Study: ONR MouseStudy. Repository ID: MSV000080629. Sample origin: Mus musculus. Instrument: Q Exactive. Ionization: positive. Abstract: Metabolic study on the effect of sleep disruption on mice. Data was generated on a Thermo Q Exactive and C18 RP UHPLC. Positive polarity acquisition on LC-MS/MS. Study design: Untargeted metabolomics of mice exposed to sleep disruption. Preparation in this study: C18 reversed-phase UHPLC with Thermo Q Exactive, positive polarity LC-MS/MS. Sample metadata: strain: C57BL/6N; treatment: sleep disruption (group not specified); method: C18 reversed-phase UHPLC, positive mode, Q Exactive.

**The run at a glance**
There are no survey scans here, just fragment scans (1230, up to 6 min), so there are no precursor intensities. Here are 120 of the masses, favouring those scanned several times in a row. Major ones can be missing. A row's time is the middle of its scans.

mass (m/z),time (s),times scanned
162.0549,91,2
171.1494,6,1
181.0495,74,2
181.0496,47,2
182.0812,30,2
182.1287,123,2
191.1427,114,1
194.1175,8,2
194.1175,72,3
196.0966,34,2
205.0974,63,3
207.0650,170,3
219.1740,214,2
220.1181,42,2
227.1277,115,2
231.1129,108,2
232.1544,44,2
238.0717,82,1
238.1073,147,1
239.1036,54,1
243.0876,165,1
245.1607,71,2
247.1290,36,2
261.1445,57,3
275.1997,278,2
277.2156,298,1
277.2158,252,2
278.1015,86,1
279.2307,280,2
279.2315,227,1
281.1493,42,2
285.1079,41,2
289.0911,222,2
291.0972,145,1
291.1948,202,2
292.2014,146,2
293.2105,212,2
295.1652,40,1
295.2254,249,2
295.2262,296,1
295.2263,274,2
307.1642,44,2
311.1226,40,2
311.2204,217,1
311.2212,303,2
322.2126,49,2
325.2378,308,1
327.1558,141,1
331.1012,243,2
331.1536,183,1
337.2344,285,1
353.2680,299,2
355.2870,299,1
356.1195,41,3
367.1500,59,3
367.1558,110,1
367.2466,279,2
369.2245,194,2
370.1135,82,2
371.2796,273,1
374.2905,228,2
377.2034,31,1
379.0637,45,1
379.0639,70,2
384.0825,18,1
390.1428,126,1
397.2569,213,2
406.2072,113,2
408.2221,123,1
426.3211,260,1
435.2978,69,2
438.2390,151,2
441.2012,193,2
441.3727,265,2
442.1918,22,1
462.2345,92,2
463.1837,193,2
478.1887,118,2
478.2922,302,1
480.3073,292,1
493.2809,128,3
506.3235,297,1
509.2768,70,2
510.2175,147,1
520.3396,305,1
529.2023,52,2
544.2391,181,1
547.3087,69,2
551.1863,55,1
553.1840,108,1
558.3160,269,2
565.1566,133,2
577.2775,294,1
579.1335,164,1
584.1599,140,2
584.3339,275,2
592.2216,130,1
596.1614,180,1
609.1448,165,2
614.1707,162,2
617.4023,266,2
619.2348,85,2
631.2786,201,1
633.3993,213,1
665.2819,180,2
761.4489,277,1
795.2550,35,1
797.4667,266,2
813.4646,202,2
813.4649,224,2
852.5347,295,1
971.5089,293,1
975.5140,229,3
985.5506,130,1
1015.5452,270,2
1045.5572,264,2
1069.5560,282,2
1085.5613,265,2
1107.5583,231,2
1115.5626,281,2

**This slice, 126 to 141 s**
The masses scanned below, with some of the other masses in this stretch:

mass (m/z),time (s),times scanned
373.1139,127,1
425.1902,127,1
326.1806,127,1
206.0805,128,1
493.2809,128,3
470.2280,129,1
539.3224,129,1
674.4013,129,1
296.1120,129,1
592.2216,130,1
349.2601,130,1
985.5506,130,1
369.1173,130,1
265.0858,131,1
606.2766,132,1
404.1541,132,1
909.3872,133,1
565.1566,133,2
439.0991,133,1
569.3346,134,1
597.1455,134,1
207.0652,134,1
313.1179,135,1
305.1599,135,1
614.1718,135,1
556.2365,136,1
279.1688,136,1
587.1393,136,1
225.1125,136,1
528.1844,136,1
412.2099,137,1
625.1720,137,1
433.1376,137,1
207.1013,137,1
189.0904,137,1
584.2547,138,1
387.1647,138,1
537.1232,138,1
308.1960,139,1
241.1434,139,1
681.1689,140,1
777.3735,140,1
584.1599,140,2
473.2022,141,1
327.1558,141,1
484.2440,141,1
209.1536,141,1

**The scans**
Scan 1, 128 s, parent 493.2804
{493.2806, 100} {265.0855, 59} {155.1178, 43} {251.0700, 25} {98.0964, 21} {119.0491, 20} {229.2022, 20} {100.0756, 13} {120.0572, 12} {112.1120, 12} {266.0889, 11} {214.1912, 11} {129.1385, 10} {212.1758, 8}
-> [M+H]+ of C28H36N4O4; a weak lead is O=C1C2c3cc(ccc3OC2c2ccc(O)cc2)C2CC(O)=NCCCN1CCCCNCCCN2 or something close to it. Estimated probability 0.52. Likely class: 2-arylbenzofuran flavonoids.
Peaks: 98.0964 C6H12N+ | 100.0756 C5H10NO+ | 112.1120 C7H14N+ | 119.0491 C8H7O+ | 120.0572 C8H8O+• | 129.1385 C7H17N2+ | 155.1178 C8H15N2O+ | 212.1758 C11H22N3O+ | 214.1912 C11H24N3O+ | 229.2022 C11H25N4O+ | 251.0700 C16H11O3+ | 265.0855 C17H13O3+ | 493.2806 precursor
Structure candidates for C28H36N4O4 [M+H]+, most likely first: O=C1C2c3cc(ccc3OC2c2ccc(O)cc2)C2CC(O)=NCCCN1CCCCNCCCN2 (35%) | O=C1CC2NCCCNCCCCN(CCCN1)C(=O)C=Cc1ccc(O)c(c1)Oc1ccc2cc1 (12%) | O=C1CC2NCCCNCCCCN(CCCN1)C(=O)C1c3c(cccc32)OC1c1ccc(O)cc1 (11%) | O=C1CC2NCCCCNCCCN(CCCN1)C(=O)C1c3cc2ccc3OC1c1ccc(O)cc1 (6%) | not listed (36%)

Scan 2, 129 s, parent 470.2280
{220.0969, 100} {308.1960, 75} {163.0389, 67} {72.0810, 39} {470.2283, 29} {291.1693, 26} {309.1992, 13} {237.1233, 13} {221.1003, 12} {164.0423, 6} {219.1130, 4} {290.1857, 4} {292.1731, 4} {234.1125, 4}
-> [M+H]+ of C25H31N3O6; a weak lead is NCCCN(CCCCNC(=O)C=Cc1ccc(O)c(O)c1)C(=O)C=Cc1ccc(O)c(O)c1 or something close to it. Estimated probability 0.52.
Peaks: 72.0810 C4H10N+ | 163.0389 C9H7O3+ | 219.1130 C12H15N2O2+ | 220.0969 C12H14NO3+ | 234.1125 C13H16NO3+ | 237.1233 C12H17N2O3+ | 290.1857 C16H24N3O2+ | 291.1693 C16H23N2O3+ | 308.1960 C16H26N3O3+ | 470.2283 precursor

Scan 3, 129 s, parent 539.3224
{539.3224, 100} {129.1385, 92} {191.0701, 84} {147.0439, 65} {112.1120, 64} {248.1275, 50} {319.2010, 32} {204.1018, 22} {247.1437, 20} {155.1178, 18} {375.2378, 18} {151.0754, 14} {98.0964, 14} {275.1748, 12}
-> Ion C30H43N4O5+, likely [M+H]+ of C30H42N4O5; structure open. Estimated probability 0.98.
Peaks: 98.0964 C6H12N+ | 112.1120 C7H14N+ | 129.1385 C7H17N2+ | 147.0439 C9H7O2+ | 151.0754 C9H11O2+ | 155.1178 C8H15N2O+ | 191.0701 C11H11O3+ | 204.1018 C12H14NO2+ | 247.1437 C14H19N2O2+ | 248.1275 C14H18NO3+ | 275.1748 C16H23N2O2+ | 319.2010 C18H27N2O3+ | 375.2378 C20H31N4O3+ | 539.3224 precursor
Structure candidates for C30H42N4O5 [M+H]+, most likely first: COc1ccc(C=CC(=O)N2CCCCNCCCNC(c3ccc(O)cc3)CC(=O)NCCC2)cc1OC (in silico) (13%) | not listed (87%)

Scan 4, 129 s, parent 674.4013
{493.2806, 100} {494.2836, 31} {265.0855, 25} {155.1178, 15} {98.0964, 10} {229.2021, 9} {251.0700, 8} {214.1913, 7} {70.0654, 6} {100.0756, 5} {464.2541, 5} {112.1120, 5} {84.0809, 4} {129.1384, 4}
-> Low-mass fragments fit 98.0964 C6H12N+, 70.0654 C4H8N+. Formula: undetermined. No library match.

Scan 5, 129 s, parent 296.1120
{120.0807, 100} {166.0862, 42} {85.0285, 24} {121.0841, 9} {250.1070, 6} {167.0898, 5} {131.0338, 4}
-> Ion C14H18NO6+, likely [M+H]+ of C14H17NO6; structure open. Estimated probability 0.99. Likely class: Carboxylic acids and derivatives.
Peaks: 85.0285 C4H5O2+ | 120.0807 C8H10N+ | 131.0338 C5H7O4+ | 166.0862 C9H12NO2+ | 250.1070 C13H16NO4+ (loss of CH2O2)
Structure candidates for C14H17NO6 [M+H]+, most likely first: O=C(CCC(O)C(=O)O)NC(Cc1ccccc1)C(=O)O (in silico) (20%) | 2-[[(1R)-1-carboxy-2-phenylethyl]amino]pentanedioic acid, O=C(O)CCC(NC(Cc1ccccc1)C(=O)O)C(=O)O (3%) | not listed (77%)

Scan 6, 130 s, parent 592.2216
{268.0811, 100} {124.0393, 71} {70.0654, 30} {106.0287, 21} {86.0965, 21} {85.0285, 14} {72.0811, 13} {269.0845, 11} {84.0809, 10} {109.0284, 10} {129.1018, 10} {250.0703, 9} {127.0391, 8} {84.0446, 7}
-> Low-mass fragments fit 86.0965 C5H12N+, 85.0285 C4H5O2+, 84.0809 C5H10N+, 84.0446 C4H6NO+, 72.0811 C4H10N+, 70.0654 C4H8N+. Commonly read as 86.0965 (leucine or isoleucine immonium), 70.0654 (proline immonium), though other structures fit. Formula: undetermined. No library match.

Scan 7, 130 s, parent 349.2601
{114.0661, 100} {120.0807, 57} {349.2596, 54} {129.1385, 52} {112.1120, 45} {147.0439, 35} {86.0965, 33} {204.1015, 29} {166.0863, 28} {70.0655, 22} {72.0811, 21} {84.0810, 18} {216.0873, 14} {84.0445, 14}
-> Low-mass fragments fit 129.1385 C7H17N2+, 120.0807 C8H10N+, 112.1120 C7H14N+, 86.0965 C5H12N+, 84.0810 C5H10N+, 84.0445 C4H6NO+, 72.0811 C4H10N+, 70.0655 C4H8N+. Commonly read as 120.0807 (phenylalanine immonium), 86.0965 (leucine or isoleucine immonium), 84.0810 (lysine or pipecolate immonium), though other structures fit. Ranked ion formulas (unconfirmed): C19H33N4O2+ 0.14. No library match.

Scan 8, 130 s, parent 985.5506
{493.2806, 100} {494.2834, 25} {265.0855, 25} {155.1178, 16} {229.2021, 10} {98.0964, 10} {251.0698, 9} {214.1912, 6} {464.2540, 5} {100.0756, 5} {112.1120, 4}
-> Elutes with scan 1, and together they fit one molecule, C28H36N4O4, as [M+H]+ there and [2M+H]+ here. That would make the ion C56H73N8O8+.
Peaks: 98.0964 C6H12N+ | 100.0756 C5H10NO+ | 112.1120 C7H14N+ | 155.1178 C8H15N2O+ | 214.1912 C11H24N3O+ | 229.2021 C11H25N4O+ | 251.0698 C16H11O3+

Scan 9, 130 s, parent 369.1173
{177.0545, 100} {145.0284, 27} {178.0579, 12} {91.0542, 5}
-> Low-mass fragments fit 91.0542 C7H7+. Formula: undetermined. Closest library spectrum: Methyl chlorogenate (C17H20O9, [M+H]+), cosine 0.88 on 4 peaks; too weak to name it.

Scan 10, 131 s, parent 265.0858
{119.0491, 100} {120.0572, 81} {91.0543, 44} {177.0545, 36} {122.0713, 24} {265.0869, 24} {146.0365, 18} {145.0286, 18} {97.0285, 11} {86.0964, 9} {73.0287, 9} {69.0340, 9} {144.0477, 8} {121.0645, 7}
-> Level 4: C17H13O3+.
Peaks: 69.0340 C4H5O+ | 73.0287 C3H5O2+ | 91.0543 C7H7+ | 97.0285 C5H5O2+ | 119.0491 C8H7O+ | 120.0572 C8H8O+• | 145.0286 C9H5O2+ | 146.0365 C9H6O2+• | 177.0545 C10H9O3+ (loss of C7H4) | 265.0869 precursor

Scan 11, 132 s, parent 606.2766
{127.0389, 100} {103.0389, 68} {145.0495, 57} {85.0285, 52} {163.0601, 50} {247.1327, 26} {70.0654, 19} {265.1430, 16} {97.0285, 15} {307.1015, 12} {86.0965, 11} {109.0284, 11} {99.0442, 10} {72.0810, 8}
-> Ion C27H44NO14+, likely [M+NH4]+ of C27H40O14; structure open. Estimated probability 0.99. Likely class: Saccharolipids.
Peaks: 85.0285 C4H5O2+ | 97.0285 C5H5O2+ | 99.0442 C5H7O2+ | 103.0389 C4H7O3+ | 109.0284 C6H5O2+ | 127.0389 C6H7O3+ | 145.0495 C6H9O4+ | 163.0601 C6H11O5+ | 247.1327 C15H19O3+ | 265.1430 C15H21O4+ | 307.1015 C12H19O9+
Structure candidates for C27H40O14 [M+NH4]+, most likely first: CC(=CC=CC1(O)C2(C)COC1(C)CC(OC1OC(COC(=O)CC(C)(O)CC(=O)O)C(O)C(O)C1O)C2)C(=O)O (16%) | CC(C=CC1(O)C2(C)COC1(C)CC(OC1OC(COC(=O)CC(C)(O)CC(=O)O)C(O)C(O)C1O)C2)=CC(=O)O (in silico) (6%) | not listed (78%)

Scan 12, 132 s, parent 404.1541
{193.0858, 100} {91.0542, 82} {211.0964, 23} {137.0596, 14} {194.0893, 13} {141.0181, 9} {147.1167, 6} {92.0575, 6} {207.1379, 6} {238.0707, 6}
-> Ion C17H26NO10+, likely [M+NH4]+ of C17H22O10; structure open. Estimated probability 0.98.
Peaks: 91.0542 C7H7+ | 137.0596 C8H9O2+ | 141.0181 C6H5O4+ | 147.1167 C11H15+ | 193.0858 C11H13O3+ | 207.1379 C13H19O2+ | 211.0964 C11H15O4+ | 238.0707 C11H12NO5+
Structure candidates for C17H22O10 [M+NH4]+, most likely first: O=C(Cc1ccccc1)OCC(CO)OC1OC(C(=O)O)C(O)C(O)C1O (in silico) (7%) | O=C(Cc1ccccc1)OCC(O)COC1OC(C(=O)O)C(O)C(O)C1O (in silico) (4%) | not listed (89%)

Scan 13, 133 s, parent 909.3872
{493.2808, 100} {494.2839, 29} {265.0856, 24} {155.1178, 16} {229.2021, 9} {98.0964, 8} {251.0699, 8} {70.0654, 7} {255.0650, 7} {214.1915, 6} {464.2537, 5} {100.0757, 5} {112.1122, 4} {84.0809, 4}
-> Low-mass fragments fit 98.0964 C6H12N+, 70.0654 C4H8N+. Formula: undetermined. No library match.

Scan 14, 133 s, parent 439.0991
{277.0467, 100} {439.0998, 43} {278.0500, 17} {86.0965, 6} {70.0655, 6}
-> Ion C21H20NaO9+, likely [M+Na]+ of C21H20O9; structure open. Estimated probability 0.85.
Peaks: 277.0467 C15H10NaO4+ | 439.0998 precursor
Structure candidates for C21H20O9 [M+Na]+, most likely first: Cc1cc(O)c2c(c1)C(=O)c1cccc(OC3OC(CO)C(O)C(O)C3O)c1C2=O (17%) | Chrysophanein, Cc1cc(OC2OC(CO)C(O)C(O)C2O)c2c(c1)C(=O)c1cccc(O)c1C2=O (9%) | Toringin, O=c1cc(-c2ccccc2)oc2cc(O)cc(OC3OC(CO)C(O)C(O)C3O)c12 (4%) | not listed (70%)

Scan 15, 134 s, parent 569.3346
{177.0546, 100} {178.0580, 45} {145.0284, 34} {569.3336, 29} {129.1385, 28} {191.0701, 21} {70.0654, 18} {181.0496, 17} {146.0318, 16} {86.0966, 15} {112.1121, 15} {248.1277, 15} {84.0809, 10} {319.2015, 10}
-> Ion C31H45N4O6+, likely [M+H]+ of C31H44N4O6; structure open. Estimated probability 0.88. Likely class: Cinnamic acids and derivatives.
Peaks: 70.0654 C4H8N+ | 84.0809 C5H10N+ | 86.0966 C5H12N+ | 112.1121 C7H14N+ | 129.1385 C7H17N2+ | 145.0284 C9H5O2+ | 177.0546 C10H9O3+ | 181.0496 C9H9O4+ | 191.0701 C11H11O3+ | 248.1277 C14H18NO3+ | 319.2015 C18H27N2O3+ | 569.3336 precursor
Structure candidates for C31H44N4O6 [M+H]+, most likely first: COc1cc(C=CC(=O)N(CCCN)CCCCNCCCNC(=O)C=Cc2ccc(OC)c(OC)c2)ccc1O (in silico) (6%) | COc1cc(C=CC(=O)N(CCCN)CCCCN(CCCN)C(=O)C=Cc2ccc(OC)c(OC)c2)ccc1O (in silico) (5%) | not listed (89%)

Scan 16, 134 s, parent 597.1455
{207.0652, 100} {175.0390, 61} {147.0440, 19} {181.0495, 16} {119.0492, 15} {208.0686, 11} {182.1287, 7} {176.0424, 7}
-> Best ion formula, uncertain: C26H29O16+. Estimated probability 0.79.
Peaks: 119.0492 C8H7O+ | 147.0440 C9H7O2+ | 175.0390 C10H7O3+ | 181.0495 C9H9O4+ | 207.0652 C11H11O4+

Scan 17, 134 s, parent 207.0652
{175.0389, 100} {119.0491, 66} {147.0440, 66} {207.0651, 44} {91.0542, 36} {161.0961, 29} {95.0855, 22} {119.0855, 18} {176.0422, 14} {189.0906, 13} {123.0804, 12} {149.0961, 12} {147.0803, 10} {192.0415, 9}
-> The ion is C11H11O4+. Estimated probability 1.00.
Peaks: 91.0542 C7H7+ | 119.0491 C8H7O+ (loss of C3H4O3) | 119.0855 C9H11+ (loss of C2O4) | 123.0804 C8H11O+ (loss of C3O3) | 147.0440 C9H7O2+ (loss of C2H4O2) | 175.0389 C10H7O3+ (loss of CH4O) | 207.0651 precursor

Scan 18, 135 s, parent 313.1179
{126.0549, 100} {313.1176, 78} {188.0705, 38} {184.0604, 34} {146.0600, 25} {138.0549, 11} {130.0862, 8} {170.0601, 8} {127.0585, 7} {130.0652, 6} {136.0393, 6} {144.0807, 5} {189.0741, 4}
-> Tentatively Calipyridone C, Cc1cc(O)cc(=O)n1C(Cc1c[nH]c2ccccc12)C(=O)O (C17H16N2O4, [M+H]+). Estimated probability 0.51.
Peaks: 126.0549 C6H8NO2+ | 130.0652 C9H8N+ | 136.0393 C7H6NO2+ | 138.0549 C7H8NO2+ | 144.0807 C10H10N+ | 146.0600 C9H8NO+ | 170.0601 C11H8NO+ | 184.0604 C8H10NO4+ | 188.0705 C11H10NO2+ | 313.1176 precursor
Structure candidates for C17H16N2O4 [M+H]+, most likely first: Calipyridone C, Cc1cc(O)cc(=O)n1C(Cc1c[nH]c2ccccc12)C(=O)O (51%) | 2-(2,6-dihydroxyanilino)-3-(1H-indol-3-yl)propanoic acid, O=C(O)C(Cc1c[nH]c2ccccc12)Nc1c(O)cccc1O (3%) | not listed (46%)

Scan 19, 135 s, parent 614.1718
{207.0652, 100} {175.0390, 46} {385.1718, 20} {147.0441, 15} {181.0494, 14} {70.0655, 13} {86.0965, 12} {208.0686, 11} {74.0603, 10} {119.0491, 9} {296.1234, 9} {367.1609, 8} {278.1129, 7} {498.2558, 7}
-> The ion is C26H32NO16+. Estimated probability 0.94.
Peaks: 119.0491 C8H7O+ | 147.0441 C9H7O2+ | 175.0390 C10H7O3+ | 181.0494 C9H9O4+ | 207.0652 C11H11O4+

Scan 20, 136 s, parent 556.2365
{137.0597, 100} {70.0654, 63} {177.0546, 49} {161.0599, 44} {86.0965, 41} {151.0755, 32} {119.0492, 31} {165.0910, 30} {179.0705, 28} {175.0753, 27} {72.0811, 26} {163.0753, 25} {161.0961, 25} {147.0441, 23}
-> The ion is C26H38NO12+. Estimated probability 0.99.
Peaks: 119.0492 C8H7O+ | 137.0597 C8H9O2+ | 147.0441 C9H7O2+ | 151.0755 C9H11O2+ | 161.0599 C10H9O2+ | 161.0961 C11H13O+ | 163.0753 C10H11O2+ | 165.0910 C10H13O2+ | 175.0753 C11H11O2+ | 177.0546 C10H9O3+ | 179.0705 C10H11O3+

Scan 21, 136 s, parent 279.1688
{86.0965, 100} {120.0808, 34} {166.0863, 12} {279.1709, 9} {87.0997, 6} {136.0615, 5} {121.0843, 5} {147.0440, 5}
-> Neutral formula C15H22N2O3 ([M+H]+); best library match H-Leu-Phe-OH, SMILES CC(C)CC(N)C(=O)NC(Cc1ccccc1)C(=O)O. Regioisomers cannot be ruled out by MS2.
Peaks: 86.0965 C5H12N+ | 120.0808 C8H10N+ | 166.0863 C9H12NO2+ | 279.1709 precursor

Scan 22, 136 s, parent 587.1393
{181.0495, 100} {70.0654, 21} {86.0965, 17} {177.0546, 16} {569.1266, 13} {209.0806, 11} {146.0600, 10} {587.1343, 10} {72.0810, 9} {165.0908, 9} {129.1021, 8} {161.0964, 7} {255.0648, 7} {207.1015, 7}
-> Low-mass fragments fit 86.0965 C5H12N+, 72.0810 C4H10N+, 70.0654 C4H8N+. Commonly read as 86.0965 (leucine or isoleucine immonium), 70.0654 (proline immonium), though other structures fit. Ranked ion formulas (unconfirmed): C29H23N4O10+ 0.10. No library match.

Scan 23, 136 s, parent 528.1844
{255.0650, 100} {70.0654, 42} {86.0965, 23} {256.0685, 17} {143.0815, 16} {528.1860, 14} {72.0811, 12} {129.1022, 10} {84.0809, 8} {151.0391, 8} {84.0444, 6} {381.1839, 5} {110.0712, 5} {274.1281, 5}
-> Low-mass fragments fit 143.0815 C6H11N2O2+, 86.0965 C5H12N+, 84.0809 C5H10N+, 84.0444 C4H6NO+, 72.0811 C4H10N+, 70.0654 C4H8N+. Commonly read as 86.0965 (leucine or isoleucine immonium), 70.0654 (proline immonium), though other structures fit. Formula: undetermined. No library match.

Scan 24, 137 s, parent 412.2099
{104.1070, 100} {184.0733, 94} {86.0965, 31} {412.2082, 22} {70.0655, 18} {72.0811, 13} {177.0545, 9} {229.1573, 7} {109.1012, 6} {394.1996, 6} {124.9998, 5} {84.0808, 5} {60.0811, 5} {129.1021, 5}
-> Ion C17H35NO8P+, likely [M+H]+ of C17H34NO8P; structure open. Estimated probability 0.91.
Peaks: 60.0811 C3H10N+ | 70.0655 C4H8N+ | 72.0811 C4H10N+ | 84.0808 C5H10N+ | 86.0965 C5H12N+ | 104.1070 C5H14NO+ | 109.1012 C8H13+ | 124.9998 C2H6O4P+ | 177.0545 C10H9O3+ | 184.0733 C5H15NO4P+ | 229.1573 C16H21O+ | 394.1996 C17H33NO7P+ (loss of H2O) | 412.2082 precursor

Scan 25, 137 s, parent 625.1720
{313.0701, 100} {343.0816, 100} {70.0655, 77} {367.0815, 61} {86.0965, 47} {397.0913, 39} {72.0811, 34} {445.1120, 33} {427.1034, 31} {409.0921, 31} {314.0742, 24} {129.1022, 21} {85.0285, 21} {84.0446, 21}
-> Low-mass fragments fit 86.0965 C5H12N+, 85.0285 C4H5O2+, 84.0446 C4H6NO+, 72.0811 C4H10N+, 70.0655 C4H8N+. Commonly read as 86.0965 (leucine or isoleucine immonium), 84.0446 (glutamate or glutamine fragment), 70.0655 (proline immonium), though other structures fit. Ranked ion formulas (unconfirmed): C23H33N2O18+ 0.23. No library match.

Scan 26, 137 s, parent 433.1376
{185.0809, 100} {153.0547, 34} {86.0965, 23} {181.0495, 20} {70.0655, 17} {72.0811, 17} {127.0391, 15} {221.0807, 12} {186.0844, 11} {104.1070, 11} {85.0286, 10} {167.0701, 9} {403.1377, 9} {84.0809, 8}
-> Low-mass fragments fit 104.1070 C5H14NO+, 86.0965 C5H12N+, 85.0286 C4H5O2+, 84.0809 C5H10N+, 72.0811 C4H10N+, 70.0655 C4H8N+. Commonly read as 86.0965 (leucine or isoleucine immonium), 70.0655 (proline immonium), though other structures fit. Formula: undetermined. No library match.

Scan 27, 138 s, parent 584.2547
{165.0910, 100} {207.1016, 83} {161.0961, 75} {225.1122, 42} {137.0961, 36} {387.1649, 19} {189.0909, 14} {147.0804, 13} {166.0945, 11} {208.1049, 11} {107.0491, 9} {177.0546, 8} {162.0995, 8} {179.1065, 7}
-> Ion C24H42NO15+, likely [M+NH4]+ of C24H38O15; structure open. Estimated probability 0.96.
Peaks: 107.0491 C7H7O+ | 137.0961 C9H13O+ | 147.0804 C10H11O+ | 161.0961 C11H13O+ | 165.0910 C10H13O2+ | 177.0546 C10H9O3+ | 179.1065 C11H15O2+ | 189.0909 C12H13O2+ | 207.1016 C12H15O3+ | 225.1122 C12H17O4+ | 387.1649 C18H27O9+

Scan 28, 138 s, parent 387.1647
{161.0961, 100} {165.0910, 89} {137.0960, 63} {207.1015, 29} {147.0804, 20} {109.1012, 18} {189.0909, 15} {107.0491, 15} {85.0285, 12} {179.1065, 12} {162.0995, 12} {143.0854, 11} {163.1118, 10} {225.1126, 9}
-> The ion is C18H27O9+. Estimated probability 1.00.
Peaks: 85.0285 C4H5O2+ | 107.0491 C7H7O+ | 109.1012 C8H13+ | 137.0960 C9H13O+ | 143.0854 C11H11+ | 147.0804 C10H11O+ | 161.0961 C11H13O+ | 163.1118 C11H15O+ | 165.0910 C10H13O2+ | 179.1065 C11H15O2+ | 189.0909 C12H13O2+ | 207.1015 C12H15O3+ | 225.1126 C12H17O4+

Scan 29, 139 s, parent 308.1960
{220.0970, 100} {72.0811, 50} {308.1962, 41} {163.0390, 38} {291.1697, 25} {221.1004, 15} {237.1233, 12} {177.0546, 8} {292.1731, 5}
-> The ion is C16H26N3O3+. Estimated probability 1.00.
Peaks: 72.0811 C4H10N+ | 163.0390 C9H7O3+ | 177.0546 C10H9O3+ | 220.0970 C12H14NO3+ (loss of C4H12N2) | 237.1233 C12H17N2O3+ (loss of C4H9N) | 291.1697 C16H23N2O3+ (loss of NH3) | 308.1962 precursor

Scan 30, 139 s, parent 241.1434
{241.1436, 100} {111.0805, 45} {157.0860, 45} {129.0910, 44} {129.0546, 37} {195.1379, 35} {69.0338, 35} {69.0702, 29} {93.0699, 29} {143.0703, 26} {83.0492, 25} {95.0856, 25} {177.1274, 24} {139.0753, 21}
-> Ion C13H21O4+, likely [M+H]+ of C13H20O4; structure open. Estimated probability 0.90.
Peaks: 69.0338 C4H5O+ | 69.0702 C5H9+ | 83.0492 C5H7O+ | 93.0699 C7H9+ | 95.0856 C7H11+ | 111.0805 C7H11O+ | 129.0546 C6H9O3+ | 129.0910 C7H13O2+ | 139.0753 C8H11O2+ | 143.0703 C7H11O3+ (loss of C6H10O) | 157.0860 C8H13O3+ (loss of C5H8O) | 177.1274 C12H17O+ (loss of CH2O2 + H2O) | 195.1379 C12H19O2+ (loss of CH2O2) | 241.1436 precursor

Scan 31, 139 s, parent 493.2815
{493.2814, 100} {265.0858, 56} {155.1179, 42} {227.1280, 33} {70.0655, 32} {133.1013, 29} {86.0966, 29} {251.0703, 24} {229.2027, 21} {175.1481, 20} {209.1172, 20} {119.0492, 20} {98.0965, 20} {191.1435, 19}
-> Best ion formula, uncertain: C28H37N4O4+. Estimated probability 0.61.
Peaks: 70.0655 C4H8N+ | 86.0966 C5H12N+ | 98.0965 C6H12N+ | 119.0492 C8H7O+ | 133.1013 C10H13+ | 155.1179 C8H15N2O+ | 175.1481 C13H19+ | 191.1435 C13H19O+ | 209.1172 C12H17O3+ | 229.2027 C11H25N4O+ | 251.0703 C16H11O3+ | 265.0858 C17H13O3+ | 493.2814 precursor
Structure candidates for C28H36N4O4 [M+H]+, most likely first: O=C1C2c3cc(ccc3OC2c2ccc(O)cc2)C2CC(O)=NCCCN1CCCCNCCCN2 (40%) | not listed (60%)

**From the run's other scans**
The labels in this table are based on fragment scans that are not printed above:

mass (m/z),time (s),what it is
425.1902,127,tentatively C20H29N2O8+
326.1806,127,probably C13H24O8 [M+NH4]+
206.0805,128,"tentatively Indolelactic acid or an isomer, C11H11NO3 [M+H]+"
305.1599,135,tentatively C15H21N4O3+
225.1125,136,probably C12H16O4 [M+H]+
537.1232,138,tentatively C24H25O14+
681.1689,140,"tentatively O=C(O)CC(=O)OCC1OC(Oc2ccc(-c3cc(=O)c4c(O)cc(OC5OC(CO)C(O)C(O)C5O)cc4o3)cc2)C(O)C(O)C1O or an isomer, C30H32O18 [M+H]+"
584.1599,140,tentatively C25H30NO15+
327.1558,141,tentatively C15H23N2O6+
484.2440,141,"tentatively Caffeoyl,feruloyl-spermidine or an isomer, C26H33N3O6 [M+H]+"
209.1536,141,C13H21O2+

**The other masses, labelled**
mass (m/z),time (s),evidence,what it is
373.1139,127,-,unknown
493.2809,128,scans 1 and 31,"tentatively O=C1C2c3cc(ccc3OC2c2ccc(O)cc2)C2CC(O)=NCCCN1CCCCNCCCN2 or an isomer, C28H36N4O4 [M+H]+"
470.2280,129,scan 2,"tentatively NCCCN(CCCCNC(=O)C=Cc1ccc(O)c(O)c1)C(=O)C=Cc1ccc(O)c(O)c1 or an isomer, C25H31N3O6 [M+H]+"
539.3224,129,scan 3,probably C30H42N4O5 [M+H]+
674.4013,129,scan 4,unknown
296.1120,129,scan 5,probably C14H17NO6 [M+H]+
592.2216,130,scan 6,unknown
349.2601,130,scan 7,unknown
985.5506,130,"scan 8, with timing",probably [2M+H]+ of the molecule that gives 493.2809 (C28H36N4O4)
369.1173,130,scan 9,unknown
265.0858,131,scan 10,C17H13O3+
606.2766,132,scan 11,probably C27H40O14 [M+NH4]+
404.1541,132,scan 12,probably C17H22O10 [M+NH4]+
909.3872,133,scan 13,unknown
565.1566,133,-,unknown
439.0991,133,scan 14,probably C21H20O9 [M+Na]+
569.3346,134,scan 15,probably C31H44N4O6 [M+H]+
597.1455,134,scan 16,tentatively C26H29O16+
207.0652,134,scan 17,C11H11O4+
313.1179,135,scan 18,"tentatively Calipyridone C, C17H16N2O4 [M+H]+"
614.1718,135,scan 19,C26H32NO16+
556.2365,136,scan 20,C26H38NO12+
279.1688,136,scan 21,"putatively H-Leu-Phe-OH or an isomer, C15H22N2O3 [M+H]+"
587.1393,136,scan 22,unknown
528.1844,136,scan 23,unknown
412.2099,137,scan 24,probably C17H34NO8P [M+H]+
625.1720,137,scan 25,unknown
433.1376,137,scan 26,unknown
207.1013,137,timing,probably [M+H-H2O]+ of the molecule that gives 225.1125 (C12H16O4)
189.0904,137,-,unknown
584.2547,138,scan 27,probably C24H38O15 [M+NH4]+
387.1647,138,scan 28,C18H27O9+
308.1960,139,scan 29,C16H26N3O3+
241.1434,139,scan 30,probably C13H20O4 [M+H]+
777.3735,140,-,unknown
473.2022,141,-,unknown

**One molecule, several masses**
- At 128 s, 2 masses probably come from one molecule, tentatively O=C1C2c3cc(ccc3OC2c2ccc(O)cc2)C2CC(O)=NCCCN1CCCCNCCCN2 or an isomer (C28H36N4O4): 493.2809 [M+H]+ and 985.5506 [2M+H]+.
- At 136 s, 2 masses probably come from one molecule, C12H16O4: 225.1125 [M+H]+ and 207.1013 [M+H-H2O]+.